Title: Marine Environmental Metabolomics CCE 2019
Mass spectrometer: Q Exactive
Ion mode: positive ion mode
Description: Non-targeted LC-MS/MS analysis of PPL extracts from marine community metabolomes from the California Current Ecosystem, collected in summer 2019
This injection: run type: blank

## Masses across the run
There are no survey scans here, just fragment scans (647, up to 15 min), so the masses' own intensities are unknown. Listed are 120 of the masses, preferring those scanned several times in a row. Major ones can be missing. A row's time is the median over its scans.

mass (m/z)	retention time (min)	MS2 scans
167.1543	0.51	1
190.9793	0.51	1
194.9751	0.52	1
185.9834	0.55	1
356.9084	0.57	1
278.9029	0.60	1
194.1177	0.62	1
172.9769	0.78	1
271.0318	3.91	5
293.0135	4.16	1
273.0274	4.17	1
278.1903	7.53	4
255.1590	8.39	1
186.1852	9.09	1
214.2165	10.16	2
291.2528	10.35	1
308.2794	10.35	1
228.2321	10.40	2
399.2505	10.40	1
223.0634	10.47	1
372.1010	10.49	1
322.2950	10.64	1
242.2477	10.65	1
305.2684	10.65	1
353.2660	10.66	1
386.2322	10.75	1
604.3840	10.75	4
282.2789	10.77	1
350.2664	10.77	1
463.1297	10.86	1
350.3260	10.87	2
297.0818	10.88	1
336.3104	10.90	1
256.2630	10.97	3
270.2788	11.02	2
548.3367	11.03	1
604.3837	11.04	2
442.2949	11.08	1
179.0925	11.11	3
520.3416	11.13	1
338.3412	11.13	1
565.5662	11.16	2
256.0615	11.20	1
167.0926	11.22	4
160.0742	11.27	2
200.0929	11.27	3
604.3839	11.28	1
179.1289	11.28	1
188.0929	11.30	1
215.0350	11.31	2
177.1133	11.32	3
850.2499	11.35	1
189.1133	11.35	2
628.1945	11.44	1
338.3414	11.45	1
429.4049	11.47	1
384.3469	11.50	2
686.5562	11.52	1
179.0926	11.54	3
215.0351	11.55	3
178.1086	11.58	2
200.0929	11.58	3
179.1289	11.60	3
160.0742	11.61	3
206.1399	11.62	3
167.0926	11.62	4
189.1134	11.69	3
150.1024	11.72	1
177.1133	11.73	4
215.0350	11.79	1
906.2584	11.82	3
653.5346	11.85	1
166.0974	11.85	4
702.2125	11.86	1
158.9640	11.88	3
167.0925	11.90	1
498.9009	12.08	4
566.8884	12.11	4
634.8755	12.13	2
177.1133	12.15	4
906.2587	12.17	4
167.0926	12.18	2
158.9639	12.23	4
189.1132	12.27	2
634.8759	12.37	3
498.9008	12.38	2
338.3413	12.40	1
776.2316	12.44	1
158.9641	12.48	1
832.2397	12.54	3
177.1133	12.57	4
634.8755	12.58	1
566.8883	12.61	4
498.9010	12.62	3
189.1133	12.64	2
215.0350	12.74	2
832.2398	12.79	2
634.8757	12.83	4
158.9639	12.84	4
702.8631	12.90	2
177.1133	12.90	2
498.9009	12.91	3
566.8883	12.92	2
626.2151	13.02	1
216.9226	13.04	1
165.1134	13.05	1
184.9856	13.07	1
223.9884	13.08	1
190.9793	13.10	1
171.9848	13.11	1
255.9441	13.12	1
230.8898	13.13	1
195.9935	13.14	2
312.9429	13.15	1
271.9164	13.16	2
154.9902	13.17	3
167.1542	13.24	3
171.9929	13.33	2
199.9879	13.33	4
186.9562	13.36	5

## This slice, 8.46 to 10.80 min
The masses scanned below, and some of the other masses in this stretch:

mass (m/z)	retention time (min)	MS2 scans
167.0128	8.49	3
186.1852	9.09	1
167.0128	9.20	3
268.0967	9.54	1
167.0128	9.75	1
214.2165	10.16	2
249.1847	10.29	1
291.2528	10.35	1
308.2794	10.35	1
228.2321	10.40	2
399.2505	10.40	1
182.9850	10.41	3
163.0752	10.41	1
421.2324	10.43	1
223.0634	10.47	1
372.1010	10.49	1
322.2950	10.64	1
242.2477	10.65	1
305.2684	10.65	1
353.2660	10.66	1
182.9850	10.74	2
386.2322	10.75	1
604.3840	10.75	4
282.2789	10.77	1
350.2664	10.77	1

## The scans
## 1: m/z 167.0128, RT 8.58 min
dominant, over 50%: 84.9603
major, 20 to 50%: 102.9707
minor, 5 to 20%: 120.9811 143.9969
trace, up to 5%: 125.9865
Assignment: Likely inorganic or metal-containing ion.

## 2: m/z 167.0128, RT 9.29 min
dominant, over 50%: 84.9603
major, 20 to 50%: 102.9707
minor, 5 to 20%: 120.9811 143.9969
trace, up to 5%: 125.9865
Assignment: Likely inorganic or metal-containing ion.

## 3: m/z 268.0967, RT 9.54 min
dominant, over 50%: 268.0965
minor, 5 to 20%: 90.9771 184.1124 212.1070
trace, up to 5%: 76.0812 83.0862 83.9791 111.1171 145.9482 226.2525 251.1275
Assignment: Composition C16H14NO3+; not identified further.

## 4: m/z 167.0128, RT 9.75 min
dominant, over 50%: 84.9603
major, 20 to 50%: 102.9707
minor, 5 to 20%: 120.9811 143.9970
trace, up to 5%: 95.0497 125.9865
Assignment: Likely inorganic or metal-containing ion.

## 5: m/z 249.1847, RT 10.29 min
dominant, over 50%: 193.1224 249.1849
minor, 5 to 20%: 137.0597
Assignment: [M+H]+ of C16H24O2, probably 3',5'-Bis(tert-butyl)-4'-hydroxyacetophenone, CC(=O)c1cc(C(C)(C)C)c(O)c(C(C)(C)C)c1.
Annotated peaks: 137.0597 = C8H9O2+; 193.1224 = C12H17O2+ (piece *c1cc(C(C)=O)cc(C(C)(C)C)c1O); 249.1849 = C16H25O2+ (precursor)
Possible structures for C16H24O2 [M+H]+ (probability): 3',5'-Bis(tert-butyl)-4'-hydroxyacetophenone, CC(=O)c1cc(C(C)(C)C)c(O)c(C(C)(C)C)c1 (0.86); 1-(3,5-dibutyl-4-hydroxyphenyl)ethanone, CCCCc1cc(C(C)=O)cc(CCCC)c1O (0.04); other (0.10)

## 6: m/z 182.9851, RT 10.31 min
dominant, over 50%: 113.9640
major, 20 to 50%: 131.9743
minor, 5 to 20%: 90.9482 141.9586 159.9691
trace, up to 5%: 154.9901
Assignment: Likely inorganic or metal-containing ion.

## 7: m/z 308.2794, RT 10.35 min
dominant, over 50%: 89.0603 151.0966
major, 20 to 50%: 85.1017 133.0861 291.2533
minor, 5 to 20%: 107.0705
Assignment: Tentatively 2-[2-(2-decoxyethoxy)ethoxy]ethanol, CCCCCCCCCCOCCOCCOCCO or a related isomer (C16H34O4, [M+NH4]+).
Annotated peaks: 85.1017 = C6H13+; 107.0705 = C4H11O3+; 151.0966 = C6H15O4+; 291.2533 = C16H35O4+ loss of NH3

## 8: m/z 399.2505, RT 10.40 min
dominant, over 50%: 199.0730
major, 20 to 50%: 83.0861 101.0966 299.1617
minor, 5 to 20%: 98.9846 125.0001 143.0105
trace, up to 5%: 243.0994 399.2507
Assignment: C18H39O7P, seen as [M+H]+. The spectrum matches Tri(butoxyethyl)phosphate, O=P(OCCOCCCC)(OCCOCCCC)OCCOCCCC (MSI level 2). (Organic acids and derivatives > Organic phosphoric acids and derivatives).
Annotated peaks: 83.0861 = C6H11+; 98.9846 = H4O4P+; 101.0966 = C6H13O+ (piece *CCOCCCC); 125.0001 = C2H6O4P+; 143.0105 = C2H8O5P+; 199.0730 = C6H16O5P+; 243.0994 = C8H20O6P+; 299.1617 = C12H28O6P+ (piece *OP(=O)(OCCOCCCC)OCCOCCCC); 399.2507 = C18H40O7P+ (precursor)

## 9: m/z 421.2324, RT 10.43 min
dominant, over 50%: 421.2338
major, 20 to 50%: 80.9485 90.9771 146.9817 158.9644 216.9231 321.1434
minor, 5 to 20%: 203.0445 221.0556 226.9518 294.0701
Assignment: Comes out with scan 8, and the two masses fit one molecule, C18H39O7P, as [M+H]+ there and [M+Na]+ here. That would make the ion C18H39NaO7P+.

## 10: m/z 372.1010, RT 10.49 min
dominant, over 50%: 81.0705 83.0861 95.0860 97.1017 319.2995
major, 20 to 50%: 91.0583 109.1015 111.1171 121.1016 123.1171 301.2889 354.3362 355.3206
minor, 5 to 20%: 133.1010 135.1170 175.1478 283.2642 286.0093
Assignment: Tentative formulas, best first: C18H18N3O4S+, score 0.53. If right, neutral C18H17N3O4S, [M+H]+. Under C18H18N3O4S+: peaks explained: 133.1010 C10H13+, 121.1016 C9H13+, 109.1015 C8H13+, 95.0860 C7H11+, 91.0583 C4H11S+, 83.0861 C6H11+, 81.0705 C6H9+. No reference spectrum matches.

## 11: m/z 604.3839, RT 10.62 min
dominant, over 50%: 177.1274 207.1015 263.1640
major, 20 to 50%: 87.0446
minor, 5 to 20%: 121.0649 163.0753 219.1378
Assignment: [M+NH4]+ of C34H50O8, probably Cc1cc(CCC(=O)OCCOCCOCCOC(=O)CCc2cc(C)c(O)c(C(C)(C)C)c2)cc(C(C)(C)C)c1O. Class: Benzene and substituted derivatives.
Annotated peaks: 87.0446 = C4H7O2+; 121.0649 = C8H9O+; 163.0753 = C10H11O2+; 177.1274 = C12H17O+ (piece *Cc1cc(C)c(O)c(C(C)(C)C)c1); 207.1015 = C12H15O3+; 219.1378 = C14H19O2+ (piece *C(=O)CCc1cc(C)c(O)c(C(C)(C)C)c1)
Possible structures for C34H50O8 [M+NH4]+ (probability): Cc1cc(CCC(=O)OCCOCCOCCOC(=O)CCc2cc(C)c(O)c(C(C)(C)C)c2)cc(C(C)(C)C)c1O (0.85); other (0.15)

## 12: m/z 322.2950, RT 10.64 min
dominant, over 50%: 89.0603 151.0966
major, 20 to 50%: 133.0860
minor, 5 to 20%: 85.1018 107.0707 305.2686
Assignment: Tentatively 2-[2-(2-undecoxyethoxy)ethoxy]ethanol, CCCCCCCCCCCOCCOCCOCCO or a related isomer (C17H36O4, [M+NH4]+).
Annotated peaks: 85.1018 = C6H13+; 107.0707 = C4H11O3+; 151.0966 = C6H15O4+; 305.2686 = C17H37O4+ loss of NH3

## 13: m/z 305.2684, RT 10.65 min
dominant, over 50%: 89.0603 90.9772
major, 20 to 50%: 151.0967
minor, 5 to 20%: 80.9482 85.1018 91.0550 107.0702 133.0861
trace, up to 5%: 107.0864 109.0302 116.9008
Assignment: Appears at about the same time as scan 12, and together they fit one molecule, C17H36O4, as [M+NH4]+ there and [M+H]+ here. Tentatively 2-[2-(2-undecoxyethoxy)ethoxy]ethanol, CCCCCCCCCCCOCCOCCOCCO or a related isomer (C17H36O4, [M+H]+). Class: Organooxygen compounds.
Annotated peaks: 85.1018 = C6H13+; 91.0550 = C7H7+; 107.0702 = C4H11O3+; 151.0967 = C6H15O4+
Possible structures for C17H36O4 [M+H]+ (probability): 2-[2-(2-undecoxyethoxy)ethoxy]ethanol, CCCCCCCCCCCOCCOCCOCCO (0.37); 2-[2-[2-(8-methyldecoxy)ethoxy]ethoxy]ethanol, CCC(C)CCCCCCCOCCOCCOCCO (0.04); 2-[2-[2-(2-methyldecoxy)ethoxy]ethoxy]ethanol, CCCCCCCCC(C)COCCOCCOCCO (0.03); other (0.56)

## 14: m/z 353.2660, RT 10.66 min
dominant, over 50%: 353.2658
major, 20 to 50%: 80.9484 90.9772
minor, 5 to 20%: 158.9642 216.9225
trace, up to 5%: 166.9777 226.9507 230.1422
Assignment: Composition C19H38NaO4+; not identified further. Another ion of the same compound would help confirm this.

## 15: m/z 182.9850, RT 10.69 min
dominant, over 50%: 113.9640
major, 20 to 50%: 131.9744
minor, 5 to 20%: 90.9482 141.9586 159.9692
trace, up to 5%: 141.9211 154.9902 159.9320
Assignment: Likely inorganic or metal-containing ion.

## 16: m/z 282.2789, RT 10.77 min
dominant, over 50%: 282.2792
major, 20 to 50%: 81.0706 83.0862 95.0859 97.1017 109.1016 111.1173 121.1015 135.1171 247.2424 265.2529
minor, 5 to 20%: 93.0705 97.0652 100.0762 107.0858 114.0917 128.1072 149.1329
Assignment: A weak lead: FA 18:1 amide, C18H35NO, [M+H]+.
Annotated peaks: 81.0706 = C6H9+; 83.0862 = C6H11+; 93.0705 = C7H9+; 95.0859 = C7H11+; 97.0652 = C6H9O+; 97.1017 = C7H13+; 100.0762 = C5H10NO+; 107.0858 = C8H11+; 109.1016 = C8H13+; 111.1173 = C8H15+; 114.0917 = C6H12NO+; 121.1015 = C9H13+; 128.1072 = C7H14NO+; 135.1171 = C10H15+; 149.1329 = C11H17+; 247.2424 = C18H31+ loss of H2O + NH3; 265.2529 = C18H33O+ loss of NH3; 282.2792 = C18H36NO+ (precursor)

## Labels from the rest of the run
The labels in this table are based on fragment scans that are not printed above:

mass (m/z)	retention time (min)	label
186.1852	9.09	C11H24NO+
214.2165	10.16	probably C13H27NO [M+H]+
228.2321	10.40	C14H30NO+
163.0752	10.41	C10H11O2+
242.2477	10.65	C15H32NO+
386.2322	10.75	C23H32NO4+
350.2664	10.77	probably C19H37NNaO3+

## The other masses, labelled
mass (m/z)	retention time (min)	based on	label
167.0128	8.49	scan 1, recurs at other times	probably an inorganic or metal-containing ion (perhaps background, or a peak's tail)
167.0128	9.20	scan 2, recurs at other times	probably an inorganic or metal-containing ion (perhaps background, or a peak's tail)
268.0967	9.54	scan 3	probably C16H14NO3+
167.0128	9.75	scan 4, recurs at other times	probably an inorganic or metal-containing ion (perhaps background, or a peak's tail)
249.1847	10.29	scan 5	likely 3',5'-Bis(tert-butyl)-4'-hydroxyacetophenone, C16H24O2 [M+H]+, usually a lab contaminant
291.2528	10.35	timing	probably [M+H]+ of the molecule that gives 308.2794 (tentatively 2-[2-(2-decoxyethoxy)ethoxy]ethanol or an isomer), usually a lab contaminant
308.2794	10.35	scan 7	tentatively 2-[2-(2-decoxyethoxy)ethoxy]ethanol or an isomer, C16H34O4 [M+NH4]+, usually a lab contaminant
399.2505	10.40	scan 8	putatively Tri(butoxyethyl)phosphate, C18H39O7P [M+H]+, usually a lab contaminant
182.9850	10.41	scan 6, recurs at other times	probably an inorganic or metal-containing ion (perhaps background, or a peak's tail)
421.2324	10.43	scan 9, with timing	probably [M+Na]+ of the molecule that gives 399.2505 (putatively Tri(butoxyethyl)phosphate), usually a lab contaminant
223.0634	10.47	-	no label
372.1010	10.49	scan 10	no label
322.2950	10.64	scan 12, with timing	probably [M+NH4]+ of the molecule that gives 305.2684 (tentatively 2-[2-(2-undecoxyethoxy)ethoxy]ethanol or an isomer), usually a lab contaminant
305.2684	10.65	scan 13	tentatively 2-[2-(2-undecoxyethoxy)ethoxy]ethanol or an isomer, C17H36O4 [M+H]+, usually a lab contaminant
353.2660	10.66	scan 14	probably C19H38NaO4+
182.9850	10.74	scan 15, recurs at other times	probably an inorganic or metal-containing ion (perhaps background, or a peak's tail)
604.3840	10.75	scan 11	likely Cc1cc(CCC(=O)OCCOCCOCCOC(=O)CCc2cc(C)c(O)c(C(C)(C)C)c2)cc(C(C)(C)C)c1O, C34H50O8 [M+NH4]+, usually a lab contaminant
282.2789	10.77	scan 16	tentatively FA 18:1 amide, C18H35NO [M+H]+, usually a lab contaminant

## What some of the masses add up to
- At 10.35 min, 2 masses probably come from one molecule, tentatively 2-[2-(2-decoxyethoxy)ethoxy]ethanol or an isomer (C16H34O4), usually a lab contaminant: 308.2794 [M+NH4]+ and 291.2528 [M+H]+.
- At 10.40 min, 2 masses probably come from one molecule, putatively Tri(butoxyethyl)phosphate (C18H39O7P), usually a lab contaminant: 399.2505 [M+H]+ and 421.2324 [M+Na]+.
- At 10.65 min, 2 masses probably come from one molecule, tentatively 2-[2-(2-undecoxyethoxy)ethoxy]ethanol or an isomer (C17H36O4), usually a lab contaminant: 305.2684 [M+H]+ and 322.2950 [M+NH4]+.